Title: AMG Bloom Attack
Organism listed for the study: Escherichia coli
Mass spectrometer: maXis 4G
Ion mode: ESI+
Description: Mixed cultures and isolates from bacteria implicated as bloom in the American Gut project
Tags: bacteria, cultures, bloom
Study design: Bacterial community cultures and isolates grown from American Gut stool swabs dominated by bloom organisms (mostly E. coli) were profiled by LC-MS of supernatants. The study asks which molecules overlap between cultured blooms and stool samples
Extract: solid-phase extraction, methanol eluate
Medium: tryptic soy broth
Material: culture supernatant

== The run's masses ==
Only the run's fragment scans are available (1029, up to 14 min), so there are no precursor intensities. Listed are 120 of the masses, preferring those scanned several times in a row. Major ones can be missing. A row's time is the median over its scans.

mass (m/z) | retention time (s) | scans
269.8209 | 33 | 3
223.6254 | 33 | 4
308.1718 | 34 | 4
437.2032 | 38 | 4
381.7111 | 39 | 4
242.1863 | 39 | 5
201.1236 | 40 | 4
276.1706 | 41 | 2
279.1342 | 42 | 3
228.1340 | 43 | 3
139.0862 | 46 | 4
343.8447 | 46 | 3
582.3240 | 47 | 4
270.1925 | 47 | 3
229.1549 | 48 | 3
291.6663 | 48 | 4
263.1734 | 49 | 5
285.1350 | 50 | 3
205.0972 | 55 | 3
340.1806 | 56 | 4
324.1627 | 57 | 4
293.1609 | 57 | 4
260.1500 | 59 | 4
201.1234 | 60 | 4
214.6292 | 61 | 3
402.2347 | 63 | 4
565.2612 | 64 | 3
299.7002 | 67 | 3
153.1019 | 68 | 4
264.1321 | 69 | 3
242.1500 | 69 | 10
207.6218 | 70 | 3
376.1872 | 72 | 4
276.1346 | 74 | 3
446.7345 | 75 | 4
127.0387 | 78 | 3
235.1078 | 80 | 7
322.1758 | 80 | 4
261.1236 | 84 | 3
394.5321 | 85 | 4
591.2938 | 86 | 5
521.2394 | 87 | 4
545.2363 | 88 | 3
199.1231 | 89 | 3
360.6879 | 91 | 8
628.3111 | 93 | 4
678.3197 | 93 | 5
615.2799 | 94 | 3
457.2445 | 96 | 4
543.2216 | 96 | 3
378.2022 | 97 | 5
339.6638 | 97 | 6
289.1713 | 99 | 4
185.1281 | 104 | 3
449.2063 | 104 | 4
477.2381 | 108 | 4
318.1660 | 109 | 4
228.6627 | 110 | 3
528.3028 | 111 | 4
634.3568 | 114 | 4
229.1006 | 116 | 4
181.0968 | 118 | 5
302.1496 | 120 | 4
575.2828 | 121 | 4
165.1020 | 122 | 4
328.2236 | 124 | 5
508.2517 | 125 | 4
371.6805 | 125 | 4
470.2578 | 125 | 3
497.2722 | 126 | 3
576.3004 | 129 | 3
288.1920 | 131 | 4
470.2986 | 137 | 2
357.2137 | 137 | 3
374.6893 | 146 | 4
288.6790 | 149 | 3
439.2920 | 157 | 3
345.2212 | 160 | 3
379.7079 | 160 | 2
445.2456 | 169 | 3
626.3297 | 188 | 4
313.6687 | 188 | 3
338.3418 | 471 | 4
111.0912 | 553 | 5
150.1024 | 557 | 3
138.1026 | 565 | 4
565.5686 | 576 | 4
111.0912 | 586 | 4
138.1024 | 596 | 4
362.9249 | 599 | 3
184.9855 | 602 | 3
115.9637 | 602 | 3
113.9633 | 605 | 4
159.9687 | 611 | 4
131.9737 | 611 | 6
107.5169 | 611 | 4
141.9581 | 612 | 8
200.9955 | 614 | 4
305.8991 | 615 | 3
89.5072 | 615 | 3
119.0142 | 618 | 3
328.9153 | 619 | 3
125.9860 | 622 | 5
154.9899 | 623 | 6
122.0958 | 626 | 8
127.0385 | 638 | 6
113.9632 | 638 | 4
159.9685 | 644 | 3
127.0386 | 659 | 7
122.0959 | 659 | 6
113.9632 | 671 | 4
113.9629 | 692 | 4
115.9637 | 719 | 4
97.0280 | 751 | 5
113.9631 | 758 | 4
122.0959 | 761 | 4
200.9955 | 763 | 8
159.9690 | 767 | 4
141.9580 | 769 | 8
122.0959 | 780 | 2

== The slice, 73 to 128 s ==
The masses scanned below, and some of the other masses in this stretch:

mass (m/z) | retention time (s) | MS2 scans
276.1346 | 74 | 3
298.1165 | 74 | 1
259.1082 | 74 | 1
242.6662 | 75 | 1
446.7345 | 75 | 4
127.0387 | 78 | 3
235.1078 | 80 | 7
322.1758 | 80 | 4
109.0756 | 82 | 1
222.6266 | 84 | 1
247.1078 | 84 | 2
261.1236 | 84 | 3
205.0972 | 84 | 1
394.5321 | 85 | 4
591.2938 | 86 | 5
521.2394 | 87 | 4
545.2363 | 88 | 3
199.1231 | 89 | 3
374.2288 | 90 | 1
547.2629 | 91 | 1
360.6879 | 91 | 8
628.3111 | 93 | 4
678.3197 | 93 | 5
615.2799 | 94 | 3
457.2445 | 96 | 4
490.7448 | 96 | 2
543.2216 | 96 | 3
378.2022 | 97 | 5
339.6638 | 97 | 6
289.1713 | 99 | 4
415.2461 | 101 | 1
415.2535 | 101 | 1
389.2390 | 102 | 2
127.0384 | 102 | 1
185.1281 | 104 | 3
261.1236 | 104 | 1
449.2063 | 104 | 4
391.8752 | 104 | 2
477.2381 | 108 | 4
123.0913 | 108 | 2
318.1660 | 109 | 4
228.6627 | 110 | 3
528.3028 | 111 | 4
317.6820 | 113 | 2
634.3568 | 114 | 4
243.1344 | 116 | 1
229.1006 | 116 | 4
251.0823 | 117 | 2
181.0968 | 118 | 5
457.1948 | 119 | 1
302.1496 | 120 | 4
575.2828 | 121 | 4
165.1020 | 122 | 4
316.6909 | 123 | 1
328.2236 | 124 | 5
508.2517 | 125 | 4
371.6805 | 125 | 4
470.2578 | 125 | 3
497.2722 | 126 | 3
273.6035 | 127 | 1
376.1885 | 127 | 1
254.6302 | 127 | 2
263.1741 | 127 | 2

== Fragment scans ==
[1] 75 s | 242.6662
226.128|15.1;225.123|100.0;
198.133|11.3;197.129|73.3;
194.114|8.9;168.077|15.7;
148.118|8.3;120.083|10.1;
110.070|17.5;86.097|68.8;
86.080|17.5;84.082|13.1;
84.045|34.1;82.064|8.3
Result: No confident formula. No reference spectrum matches.

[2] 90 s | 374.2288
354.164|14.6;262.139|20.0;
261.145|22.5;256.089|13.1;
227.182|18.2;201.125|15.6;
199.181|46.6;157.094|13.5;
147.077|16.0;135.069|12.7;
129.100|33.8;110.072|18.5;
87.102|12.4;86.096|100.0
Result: Likely formula C17H31N3O6 ([M+H]+, ion C17H32N3O6+). This scan alone may not settle the call.
Peak assignments:
86.096 C5H12N+
147.077 C5H11N2O3+
199.181 C11H23N2O+
201.125 C9H17N2O3+
262.139 C10H20N3O5+
Ranked candidates for C17H31N3O6 [M+H]+:
Leu-Leu-Glu, CC(C)CC(N)C(=O)NC(CC(C)C)C(=O)NC(CCC(=O)O)C(=O)O 8%
Ile-Ile-Glu, CCC(C)C(N)C(=O)NC(C(=O)NC(CCC(=O)O)C(=O)O)C(C)CC 4%
Leu-Ile-Glu, CCC(C)C(NC(=O)C(N)CC(C)C)C(=O)NC(CCC(=O)O)C(=O)O 4%
Ile-Leu-Glu, CCC(C)C(N)C(=O)NC(CC(C)C)C(=O)NC(CCC(=O)O)C(=O)O 3%
not listed 81%

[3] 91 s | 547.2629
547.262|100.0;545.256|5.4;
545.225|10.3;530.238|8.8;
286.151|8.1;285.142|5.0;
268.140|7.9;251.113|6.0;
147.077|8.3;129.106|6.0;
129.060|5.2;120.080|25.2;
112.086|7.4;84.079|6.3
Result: Likely formula C24H34N8O7 ([M+H]+, ion C24H35N8O7+). Class: Polypeptides. This scan alone may not settle the call.
Peak assignments:
84.079 C5H10N+
112.086 C5H10N3+
120.080 C8H10N+
147.077 C5H11N2O3+
286.151 C11H20N5O4+
530.238 C24H32N7O7+
547.262 C24H35N8O7+ precursor
Ranked candidates for C24H34N8O7 [M+H]+:
N=C(N)NCCCC(NC(=O)C1CCC(=O)N1)C(=O)NC(Cc1ccccc1)C(=O)NC(CC(N)=O)C(=O)O (in silico) 14%
not listed 86%

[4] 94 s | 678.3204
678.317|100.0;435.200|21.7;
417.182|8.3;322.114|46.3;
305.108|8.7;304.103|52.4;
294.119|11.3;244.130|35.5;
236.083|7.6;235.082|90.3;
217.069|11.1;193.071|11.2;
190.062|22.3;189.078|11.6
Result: Tentative composition C29H44N9O10+.

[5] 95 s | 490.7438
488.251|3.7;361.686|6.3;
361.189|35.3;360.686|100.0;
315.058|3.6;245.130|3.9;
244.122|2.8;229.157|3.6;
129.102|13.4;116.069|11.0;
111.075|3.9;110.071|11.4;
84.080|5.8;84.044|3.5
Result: Fragments with one fitting formula: 116.069 C5H10NO2+, 84.080 C5H10N+. No confident formula. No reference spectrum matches.

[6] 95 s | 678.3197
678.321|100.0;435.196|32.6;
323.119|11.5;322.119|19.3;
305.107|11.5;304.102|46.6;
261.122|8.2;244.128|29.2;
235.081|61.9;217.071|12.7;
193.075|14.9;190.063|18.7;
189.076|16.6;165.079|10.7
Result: Tentative composition C29H44N9O10+. This scan alone may not settle the call.
Peak assignments:
193.075 C13H9N2+
678.321 C29H44N9O10+ precursor

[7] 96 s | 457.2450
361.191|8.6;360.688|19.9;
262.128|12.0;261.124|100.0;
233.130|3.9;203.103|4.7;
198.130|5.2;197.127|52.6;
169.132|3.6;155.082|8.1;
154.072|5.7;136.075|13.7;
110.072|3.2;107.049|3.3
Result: [M+H]+ of C24H32N4O5; a weak lead is Mabetailiamide, CC(C)C1NC(=O)C2CCCN2C(=O)C(Cc2ccc(O)cc2)NC(=O)C2CCCN2C1=O or something close to it. Class: Carboxylic acids and derivatives.
Peak assignments:
136.075 C8H10NO+
154.072 C4H12NO5+
155.082 C7H11N2O2+
197.127 C10H17N2O2+
203.103 C8H15N2O4+
261.124 C14H17N2O3+
361.191 C23H25N2O2+

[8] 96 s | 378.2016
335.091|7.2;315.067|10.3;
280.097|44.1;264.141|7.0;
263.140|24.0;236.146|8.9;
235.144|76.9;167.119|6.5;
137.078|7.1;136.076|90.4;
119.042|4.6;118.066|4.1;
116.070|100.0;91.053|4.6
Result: Likely Tyr-Val-Pro, CC(C)C(NC(=O)C(N)Cc1ccc(O)cc1)C(=O)N1CCCC1C(=O)O or a close isomer (C19H27N3O5, [M+H]+). Class: Carboxylic acids and derivatives.
Peak assignments:
91.053 C7H7+
116.070 C5H10NO2+
118.066 C8H8N+
136.076 C8H10NO+
167.119 C9H15N2O+
235.144 C13H19N2O2+
263.140 C14H19N2O3+

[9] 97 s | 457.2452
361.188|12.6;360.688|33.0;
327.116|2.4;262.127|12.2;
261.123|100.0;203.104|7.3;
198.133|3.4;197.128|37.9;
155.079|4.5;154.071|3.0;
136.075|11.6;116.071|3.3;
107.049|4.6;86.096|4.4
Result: [M+H]+ of C24H32N4O5; a weak lead is Mabetailiamide, CC(C)C1NC(=O)C2CCCN2C(=O)C(Cc2ccc(O)cc2)NC(=O)C2CCCN2C1=O or something close to it. Class: Carboxylic acids and derivatives.
Peak assignments:
86.096 C5H12N+
107.049 C7H7O+
136.075 C8H10NO+
197.128 C10H17N2O2+
203.104 C8H15N2O4+
261.123 C14H17N2O3+

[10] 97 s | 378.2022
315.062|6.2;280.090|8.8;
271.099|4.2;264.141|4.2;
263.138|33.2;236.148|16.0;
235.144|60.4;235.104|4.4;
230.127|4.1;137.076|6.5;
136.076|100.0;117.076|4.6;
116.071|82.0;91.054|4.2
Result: Likely Tyr-Val-Pro, CC(C)C(NC(=O)C(N)Cc1ccc(O)cc1)C(=O)N1CCCC1C(=O)O or a close isomer (C19H27N3O5, [M+H]+). Class: Carboxylic acids and derivatives.
Peak assignments:
91.054 C7H7+
116.071 C5H10NO2+
136.076 C8H10NO+
230.127 C13H16N3O+
235.144 C13H19N2O2+
263.138 C14H19N2O3+
271.099 C16H15O4+
280.090 C12H14N3O5+

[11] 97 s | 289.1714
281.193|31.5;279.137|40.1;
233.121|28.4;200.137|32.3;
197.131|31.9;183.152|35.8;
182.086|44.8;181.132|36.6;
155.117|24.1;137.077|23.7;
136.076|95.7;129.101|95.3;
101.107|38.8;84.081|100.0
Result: Fragments with one fitting formula: 101.107 C5H13N2+, 84.081 C5H10N+. Commonly read as 84.081 (lysine or pipecolate immonium), though other structures fit. No confident formula. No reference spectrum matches.

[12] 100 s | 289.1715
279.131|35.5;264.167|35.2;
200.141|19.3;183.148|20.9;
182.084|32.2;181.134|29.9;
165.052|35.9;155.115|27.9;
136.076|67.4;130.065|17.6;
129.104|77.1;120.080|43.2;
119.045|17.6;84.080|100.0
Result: Fragments with one fitting formula: 130.065 C9H8N+, 84.080 C5H10N+. Commonly read as 130.065 (indole methylene), 84.080 (lysine or pipecolate immonium), though other structures fit. No confident formula. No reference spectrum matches.

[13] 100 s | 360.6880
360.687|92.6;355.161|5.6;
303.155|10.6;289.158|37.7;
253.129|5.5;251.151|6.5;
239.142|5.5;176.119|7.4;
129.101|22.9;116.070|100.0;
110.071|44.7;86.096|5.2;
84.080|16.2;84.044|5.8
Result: Fragments with one fitting formula: 116.070 C5H10NO2+, 86.096 C5H12N+, 84.080 C5H10N+. Commonly read as 84.080 (lysine or pipecolate immonium), though other structures fit. No confident formula. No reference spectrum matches.

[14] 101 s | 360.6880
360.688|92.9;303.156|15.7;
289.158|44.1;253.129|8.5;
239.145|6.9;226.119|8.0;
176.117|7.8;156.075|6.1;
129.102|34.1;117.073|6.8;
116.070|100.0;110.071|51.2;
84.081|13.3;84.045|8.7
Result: Fragments with one fitting formula: 116.070 C5H10NO2+, 84.081 C5H10N+, 84.045 C4H6NO+. No confident formula. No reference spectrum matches.

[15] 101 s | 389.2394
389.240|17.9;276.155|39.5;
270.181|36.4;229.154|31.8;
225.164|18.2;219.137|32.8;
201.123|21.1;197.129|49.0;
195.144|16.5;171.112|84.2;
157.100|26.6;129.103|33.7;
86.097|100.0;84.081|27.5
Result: Tentative composition C17H33N4O6+.
Peak assignments:
84.081 C5H10N+
86.097 C5H12N+
129.103 C6H13N2O+
157.100 C12H13+
171.112 C8H15N2O2+
195.144 C6H19N4O3+
197.129 C10H17N2O2+
201.123 C9H17N2O3+
219.137 C14H19O2+
229.154 C11H21N2O3+
270.181 C13H24N3O3+
276.155 C11H22N3O5+
389.240 C17H33N4O6+ precursor

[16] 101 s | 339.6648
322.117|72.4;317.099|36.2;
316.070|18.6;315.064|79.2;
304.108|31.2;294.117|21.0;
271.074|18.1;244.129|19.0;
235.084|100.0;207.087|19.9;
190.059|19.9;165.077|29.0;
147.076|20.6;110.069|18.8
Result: No confident formula. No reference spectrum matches.

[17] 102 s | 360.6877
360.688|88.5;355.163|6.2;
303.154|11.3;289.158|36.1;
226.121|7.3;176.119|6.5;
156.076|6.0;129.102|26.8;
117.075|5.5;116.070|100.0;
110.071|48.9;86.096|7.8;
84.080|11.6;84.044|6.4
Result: Fragments with one fitting formula: 116.070 C5H10NO2+, 86.096 C5H12N+, 84.080 C5H10N+. No confident formula. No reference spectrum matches.

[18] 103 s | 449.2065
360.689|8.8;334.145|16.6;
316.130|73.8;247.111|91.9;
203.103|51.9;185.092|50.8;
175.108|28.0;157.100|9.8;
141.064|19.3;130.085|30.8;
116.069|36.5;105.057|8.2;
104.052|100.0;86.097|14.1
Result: Likely CSCCC(NC(=O)C(NC(=O)C(N)C(C)O)C(C)O)C(=O)N1CCCC1C(=O)O or a close isomer (C18H32N4O7S, [M+H]+). Class: Carboxylic acids and derivatives.
Peak assignments:
86.097 C5H12N+
104.052 C4H10NS+
116.069 C5H10NO2+
130.085 C6H12NO2+
157.100 C12H13+
175.108 C7H15N2O3+
185.092 C8H13N2O3+
203.103 C8H15N2O4+
247.111 C10H19N2O3S+

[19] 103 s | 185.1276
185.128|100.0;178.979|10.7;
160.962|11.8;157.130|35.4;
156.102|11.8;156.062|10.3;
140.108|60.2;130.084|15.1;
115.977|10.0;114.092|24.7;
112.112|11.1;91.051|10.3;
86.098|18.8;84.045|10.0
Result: Likely formula C9H16N2O2 ([M+H]+, ion C9H17N2O2+).

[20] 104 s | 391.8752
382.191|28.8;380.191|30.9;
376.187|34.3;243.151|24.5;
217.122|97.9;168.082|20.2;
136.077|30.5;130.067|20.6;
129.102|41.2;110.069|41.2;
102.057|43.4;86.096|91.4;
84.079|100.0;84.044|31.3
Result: Fragments with one fitting formula: 86.096 C5H12N+, 84.079 C5H10N+. Commonly read as 86.096 (leucine or isoleucine immonium), 84.079 (lysine or pipecolate immonium), though other structures fit. No confident formula. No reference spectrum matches.

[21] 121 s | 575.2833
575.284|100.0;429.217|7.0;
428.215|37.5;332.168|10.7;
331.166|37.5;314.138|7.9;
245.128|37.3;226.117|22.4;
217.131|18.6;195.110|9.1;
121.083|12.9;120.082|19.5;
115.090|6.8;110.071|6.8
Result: [M+H]+ of C27H38N6O8; a weak lead is NC(=O)CCC(NC(=O)C1CCCN1C(=O)C1CCCN1C(=O)C(N)Cc1ccccc1)C(=O)NC(CO)C(=O)O or something close to it. Class: Polypeptides. This scan alone may not settle the call.
Peak assignments:
110.071 C5H8N3+
226.117 C10H16N3O3+
245.128 C14H17N2O2+
575.284 C27H39N6O8+ precursor

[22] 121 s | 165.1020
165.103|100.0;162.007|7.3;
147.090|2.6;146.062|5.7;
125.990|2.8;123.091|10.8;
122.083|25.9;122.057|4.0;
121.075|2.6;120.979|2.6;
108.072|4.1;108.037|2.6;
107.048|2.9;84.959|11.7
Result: Likely formula C9H12N2O ([M+H]+, ion C9H13N2O+).
Peak assignments:
107.048 C7H7O+
121.075 C7H9N2+
123.091 C7H11N2+
147.090 C9H11N2+
165.103 C9H13N2O+ precursor
Ranked candidates:
Cc1ncc(CC2CO2)nc1C as [M+H]+ (in silico) 7%
1-(2-amino-3-methylpyridin-1-ium-1-yl)propan-2-one, CC(=O)C[n+]1cccc(C)c1N as [M]+ 5%
Cc1cnc(CC2CO2)c(C)n1 as [M+H]+ (in silico) 4%
not listed 84%

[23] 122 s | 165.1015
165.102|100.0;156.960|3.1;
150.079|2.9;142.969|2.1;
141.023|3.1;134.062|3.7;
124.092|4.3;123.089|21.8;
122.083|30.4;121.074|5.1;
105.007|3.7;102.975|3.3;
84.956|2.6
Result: Composition C9H13N2O+; not identified further. This scan alone may not settle the call.

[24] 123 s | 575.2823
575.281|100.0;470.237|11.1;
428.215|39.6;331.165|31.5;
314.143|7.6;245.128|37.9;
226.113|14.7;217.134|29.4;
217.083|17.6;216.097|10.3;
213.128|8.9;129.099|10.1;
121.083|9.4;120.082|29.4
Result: [M+H]+ of C27H38N6O8; a weak lead is NC(=O)CCC(NC(=O)C1CCCN1C(=O)C1CCCN1C(=O)C(N)Cc1ccccc1)C(=O)NC(CO)C(=O)O or something close to it. Class: Polypeptides. This scan alone may not settle the call.
Peak assignments:
120.082 C8H10N+
213.128 C15H17O+
216.097 C8H14N3O4+
217.134 C13H17N2O+
226.113 C5H16N5O5+
245.128 C14H17N2O2+
331.165 C18H23N2O4+
470.237 C24H32N5O5+
575.281 C27H39N6O8+ precursor

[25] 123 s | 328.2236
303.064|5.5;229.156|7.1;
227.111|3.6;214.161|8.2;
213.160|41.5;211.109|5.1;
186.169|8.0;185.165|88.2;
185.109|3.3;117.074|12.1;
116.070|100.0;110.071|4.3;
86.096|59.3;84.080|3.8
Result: Likely formula C16H29N3O4 ([M+H]+, ion C16H30N3O4+). Class: Carboxylic acids and derivatives.
Peak assignments:
86.096 C5H12N+
110.071 C5H8N3+
116.070 C5H10NO2+
185.165 C10H21N2O+
213.160 C11H21N2O2+
Ranked candidates for C16H29N3O4 [M+H]+:
Ile-Val-Pro, CCC(C)C(N)C(=O)NC(C(=O)N1CCCC1C(=O)O)C(C)C 10%
Val-Ile-Pro, CCC(C)C(NC(=O)C(N)C(C)C)C(=O)N1CCCC1C(=O)O 8%
Leu-Val-Pro, CC(C)CC(N)C(=O)NC(C(=O)N1CCCC1C(=O)O)C(C)C 6%
Val-Leu-Pro, CC(C)CC(NC(=O)C(N)C(C)C)C(=O)N1CCCC1C(=O)O 4%
not listed 72%

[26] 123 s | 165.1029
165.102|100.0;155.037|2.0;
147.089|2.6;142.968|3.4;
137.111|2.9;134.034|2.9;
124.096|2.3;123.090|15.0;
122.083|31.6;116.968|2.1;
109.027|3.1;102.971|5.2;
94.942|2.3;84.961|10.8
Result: Likely formula C9H12N2O ([M+H]+, ion C9H13N2O+). Class: Diazines. This scan alone may not settle the call.
Peak assignments:
123.090 C7H11N2+
165.102 C9H13N2O+ precursor

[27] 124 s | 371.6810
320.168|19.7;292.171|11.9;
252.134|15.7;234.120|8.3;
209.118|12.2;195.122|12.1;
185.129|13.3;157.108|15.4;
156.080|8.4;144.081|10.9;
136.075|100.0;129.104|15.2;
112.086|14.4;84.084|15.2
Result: Fragments with one fitting formula: 144.081 C10H10N+, 129.104 C6H13N2O+. No confident formula. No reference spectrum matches.

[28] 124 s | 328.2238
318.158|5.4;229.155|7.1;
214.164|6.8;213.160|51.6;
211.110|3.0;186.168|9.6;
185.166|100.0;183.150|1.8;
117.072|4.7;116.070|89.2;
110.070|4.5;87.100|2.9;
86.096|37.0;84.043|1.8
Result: Likely formula C16H29N3O4 ([M+H]+, ion C16H30N3O4+). Class: Carboxylic acids and derivatives.
Peak assignments:
86.096 C5H12N+
110.070 C5H8N3+
116.070 C5H10NO2+
185.166 C10H21N2O+
213.160 C11H21N2O2+
229.155 C11H21N2O3+
Ranked candidates for C16H29N3O4 [M+H]+:
Ile-Val-Pro, CCC(C)C(N)C(=O)NC(C(=O)N1CCCC1C(=O)O)C(C)C 10%
Val-Ile-Pro, CCC(C)C(NC(=O)C(N)C(C)C)C(=O)N1CCCC1C(=O)O 8%
Leu-Val-Pro, CC(C)CC(N)C(=O)NC(C(=O)N1CCCC1C(=O)O)C(C)C 6%
Val-Leu-Pro, CC(C)CC(NC(=O)C(N)C(C)C)C(=O)N1CCCC1C(=O)O 4%
not listed 72%

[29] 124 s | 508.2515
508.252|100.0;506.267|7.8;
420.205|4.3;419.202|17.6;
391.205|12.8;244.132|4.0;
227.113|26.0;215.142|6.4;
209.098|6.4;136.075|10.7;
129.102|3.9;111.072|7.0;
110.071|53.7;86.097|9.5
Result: Likely formula C22H33N7O7 ([M+H]+, ion C22H34N7O7+). Class: Polypeptides.
Peak assignments:
86.097 C5H12N+
110.071 C5H8N3+
129.102 C6H13N2O+
136.075 C8H10NO+
215.142 C15H19O+
419.202 C19H27N6O5+
508.252 C22H34N7O7+ precursor
Ranked candidates for C22H33N7O7 [M+H]+:
CC(C)CC(NC(=O)CNC(=O)C1CCC(=O)N1)C(=O)NC(Cc1cnc[nH]1)C(=O)NC(C)C(=O)O (in silico) 12%
CCC(C)C(NC(=O)CNC(=O)C1CCC(=O)N1)C(=O)NC(Cc1cnc[nH]1)C(=O)NC(C)C(=O)O (in silico) 7%
not listed 81%

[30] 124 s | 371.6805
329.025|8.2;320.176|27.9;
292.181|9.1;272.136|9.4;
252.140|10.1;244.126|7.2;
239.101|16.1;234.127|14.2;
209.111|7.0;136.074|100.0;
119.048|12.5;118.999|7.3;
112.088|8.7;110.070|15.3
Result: No confident formula. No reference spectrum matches.

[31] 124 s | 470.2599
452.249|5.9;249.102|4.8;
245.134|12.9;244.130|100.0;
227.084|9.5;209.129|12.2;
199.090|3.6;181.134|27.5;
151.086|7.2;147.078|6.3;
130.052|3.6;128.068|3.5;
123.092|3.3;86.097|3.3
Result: Tentative composition C21H36N5O7+. This ion alone may not settle the call.
Peak assignments:
147.078 C5H11N2O3+
151.086 C8H11N2O+
181.134 C10H17N2O+
209.129 C11H17N2O2+
227.084 C18H11+
244.130 C10H18N3O4+
249.102 C16H13N2O+
452.249 C21H34N5O6+

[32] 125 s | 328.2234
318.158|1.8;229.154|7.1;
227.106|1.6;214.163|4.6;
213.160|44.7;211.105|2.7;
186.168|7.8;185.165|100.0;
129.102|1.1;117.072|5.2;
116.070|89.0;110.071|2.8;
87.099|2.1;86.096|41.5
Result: Likely formula C16H29N3O4 ([M+H]+, ion C16H30N3O4+). Class: Carboxylic acids and derivatives.
Peak assignments:
86.096 C5H12N+
116.070 C5H10NO2+
185.165 C10H21N2O+
213.160 C11H21N2O2+
229.154 C11H21N2O3+
Ranked candidates for C16H29N3O4 [M+H]+:
Val-Leu-Pro, CC(C)CC(NC(=O)C(N)C(C)C)C(=O)N1CCCC1C(=O)O 29%
Val-Ile-Pro, CCC(C)C(NC(=O)C(N)C(C)C)C(=O)N1CCCC1C(=O)O 14%
Ile-Val-Pro, CCC(C)C(N)C(=O)NC(C(=O)N1CCCC1C(=O)O)C(C)C 6%
Leu-Val-Pro, CC(C)CC(N)C(=O)NC(C(=O)N1CCCC1C(=O)O)C(C)C 5%
not listed 46%

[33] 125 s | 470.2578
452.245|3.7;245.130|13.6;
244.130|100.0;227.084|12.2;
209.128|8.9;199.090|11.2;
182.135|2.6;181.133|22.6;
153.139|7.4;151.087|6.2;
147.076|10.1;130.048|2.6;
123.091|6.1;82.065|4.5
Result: Tentative composition C21H36N5O7+. This ion alone may not settle the call.
Peak assignments:
82.065 C5H8N+
123.091 C7H11N2+
147.076 C5H11N2O3+
151.087 C8H11N2O+
153.139 C9H17N2+
181.133 C10H17N2O+
209.128 C11H17N2O2+
227.084 C18H11+
244.130 C10H18N3O4+

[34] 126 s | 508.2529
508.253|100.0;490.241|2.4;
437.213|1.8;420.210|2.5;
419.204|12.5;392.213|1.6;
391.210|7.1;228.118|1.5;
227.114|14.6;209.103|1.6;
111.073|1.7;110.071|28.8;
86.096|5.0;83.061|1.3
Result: Likely formula C22H33N7O7 ([M+H]+, ion C22H34N7O7+). Class: Polypeptides.
Peak assignments:
83.061 C4H7N2+
86.096 C5H12N+
110.071 C5H8N3+
419.204 C19H27N6O5+
437.213 C19H29N6O6+
490.241 C22H32N7O6+
508.253 C22H34N7O7+ precursor
Ranked candidates for C22H33N7O7 [M+H]+:
CC(C)CC(NC(=O)CNC(=O)C1CCC(=O)N1)C(=O)NC(Cc1cnc[nH]1)C(=O)NC(C)C(=O)O (in silico) 12%
CCC(C)C(NC(=O)CNC(=O)C1CCC(=O)N1)C(=O)NC(Cc1cnc[nH]1)C(=O)NC(C)C(=O)O (in silico) 7%
not listed 81%

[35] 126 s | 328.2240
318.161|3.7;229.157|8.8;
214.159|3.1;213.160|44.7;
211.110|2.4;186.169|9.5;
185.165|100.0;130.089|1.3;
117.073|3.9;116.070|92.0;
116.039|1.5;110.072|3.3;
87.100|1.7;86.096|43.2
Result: Likely formula C16H29N3O4 ([M+H]+, ion C16H30N3O4+). Class: Carboxylic acids and derivatives.
Peak assignments:
86.096 C5H12N+
116.070 C5H10NO2+
185.165 C10H21N2O+
213.160 C11H21N2O2+
Ranked candidates for C16H29N3O4 [M+H]+:
Ile-Val-Pro, CCC(C)C(N)C(=O)NC(C(=O)N1CCCC1C(=O)O)C(C)C 10%
Val-Ile-Pro, CCC(C)C(NC(=O)C(N)C(C)C)C(=O)N1CCCC1C(=O)O 8%
Leu-Val-Pro, CC(C)CC(N)C(=O)NC(C(=O)N1CCCC1C(=O)O)C(C)C 6%
Val-Leu-Pro, CC(C)CC(NC(=O)C(N)C(C)C)C(=O)N1CCCC1C(=O)O 4%
not listed 72%

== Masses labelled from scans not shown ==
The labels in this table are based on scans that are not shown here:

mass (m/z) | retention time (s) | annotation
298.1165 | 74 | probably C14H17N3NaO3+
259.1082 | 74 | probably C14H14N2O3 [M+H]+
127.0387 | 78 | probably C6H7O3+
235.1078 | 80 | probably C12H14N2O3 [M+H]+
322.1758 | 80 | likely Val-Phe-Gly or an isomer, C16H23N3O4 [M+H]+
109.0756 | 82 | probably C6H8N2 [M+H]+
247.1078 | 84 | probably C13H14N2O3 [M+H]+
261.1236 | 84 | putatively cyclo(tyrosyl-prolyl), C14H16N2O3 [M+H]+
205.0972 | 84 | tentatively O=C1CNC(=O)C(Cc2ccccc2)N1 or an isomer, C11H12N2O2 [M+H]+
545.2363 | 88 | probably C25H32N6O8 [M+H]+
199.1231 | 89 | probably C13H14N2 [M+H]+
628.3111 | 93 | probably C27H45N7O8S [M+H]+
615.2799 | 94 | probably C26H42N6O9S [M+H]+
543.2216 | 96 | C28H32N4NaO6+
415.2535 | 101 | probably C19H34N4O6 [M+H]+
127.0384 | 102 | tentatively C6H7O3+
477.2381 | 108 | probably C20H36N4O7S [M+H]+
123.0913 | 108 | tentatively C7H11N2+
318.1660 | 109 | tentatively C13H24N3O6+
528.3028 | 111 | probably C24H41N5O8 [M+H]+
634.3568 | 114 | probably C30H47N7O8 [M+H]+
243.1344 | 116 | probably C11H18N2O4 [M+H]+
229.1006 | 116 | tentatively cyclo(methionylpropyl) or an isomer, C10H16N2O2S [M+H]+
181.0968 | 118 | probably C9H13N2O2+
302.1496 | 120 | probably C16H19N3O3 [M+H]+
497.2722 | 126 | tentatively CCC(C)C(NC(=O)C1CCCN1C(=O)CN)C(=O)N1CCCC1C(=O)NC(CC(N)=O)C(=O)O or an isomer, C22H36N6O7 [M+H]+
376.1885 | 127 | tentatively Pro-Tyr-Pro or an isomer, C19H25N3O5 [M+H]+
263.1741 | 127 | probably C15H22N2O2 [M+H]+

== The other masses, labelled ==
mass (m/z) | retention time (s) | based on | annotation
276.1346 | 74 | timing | probably [M+NH4]+ of the molecule that gives 259.1082 (C14H14N2O3)
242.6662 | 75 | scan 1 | unlabelled
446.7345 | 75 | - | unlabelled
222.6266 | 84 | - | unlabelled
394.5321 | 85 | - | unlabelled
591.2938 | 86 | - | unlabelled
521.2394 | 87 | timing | probably [2M+H]+ of the molecule that gives 261.1236 (putatively cyclo(tyrosyl-prolyl))
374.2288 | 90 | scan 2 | probably C17H31N3O6 [M+H]+
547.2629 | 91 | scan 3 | probably C24H34N8O7 [M+H]+
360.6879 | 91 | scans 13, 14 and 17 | unlabelled
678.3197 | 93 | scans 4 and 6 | tentatively C29H44N9O10+
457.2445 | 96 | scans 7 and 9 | tentatively Mabetailiamide or an isomer, C24H32N4O5 [M+H]+
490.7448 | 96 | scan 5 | unlabelled
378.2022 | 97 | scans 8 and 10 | likely Tyr-Val-Pro or an isomer, C19H27N3O5 [M+H]+
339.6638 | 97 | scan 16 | unlabelled
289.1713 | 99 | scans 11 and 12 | unlabelled
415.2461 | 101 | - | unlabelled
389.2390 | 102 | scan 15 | tentatively C17H33N4O6+
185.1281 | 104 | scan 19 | probably C9H16N2O2 [M+H]+
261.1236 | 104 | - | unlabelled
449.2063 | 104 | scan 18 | likely CSCCC(NC(=O)C(NC(=O)C(N)C(C)O)C(C)O)C(=O)N1CCCC1C(=O)O or an isomer, C18H32N4O7S [M+H]+
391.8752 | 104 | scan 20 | unlabelled
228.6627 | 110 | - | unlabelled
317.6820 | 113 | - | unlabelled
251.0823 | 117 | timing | probably [M+Na]+ of the molecule that gives 229.1006 (tentatively cyclo(methionylpropyl) or an isomer)
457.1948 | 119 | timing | probably [2M+H]+ of the molecule that gives 229.1006 (tentatively cyclo(methionylpropyl) or an isomer)
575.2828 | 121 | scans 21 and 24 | tentatively NC(=O)CCC(NC(=O)C1CCCN1C(=O)C1CCCN1C(=O)C(N)Cc1ccccc1)C(=O)NC(CO)C(=O)O or an isomer, C27H38N6O8 [M+H]+
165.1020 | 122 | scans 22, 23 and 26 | probably C9H12N2O [M+H]+
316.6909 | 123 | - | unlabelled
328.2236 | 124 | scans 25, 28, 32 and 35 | probably C16H29N3O4 [M+H]+
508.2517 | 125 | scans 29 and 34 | probably C22H33N7O7 [M+H]+
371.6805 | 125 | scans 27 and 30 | unlabelled
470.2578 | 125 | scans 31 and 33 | tentatively C21H36N5O7+
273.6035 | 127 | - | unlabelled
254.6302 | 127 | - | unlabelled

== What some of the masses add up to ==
- At 74 s, 2 masses probably come from one molecule, C14H14N2O3: 259.1082 [M+H]+ and 276.1346 [M+NH4]+.
- At 84 s, 2 masses probably come from one molecule, putatively cyclo(tyrosyl-prolyl) (C14H16N2O3): 261.1236 [M+H]+ and 521.2394 [2M+H]+.
- At 116 s, 3 masses probably come from one molecule, tentatively cyclo(methionylpropyl) or an isomer (C10H16N2O2S): 229.1006 [M+H]+, 251.0823 [M+Na]+ and 457.1948 [2M+H]+.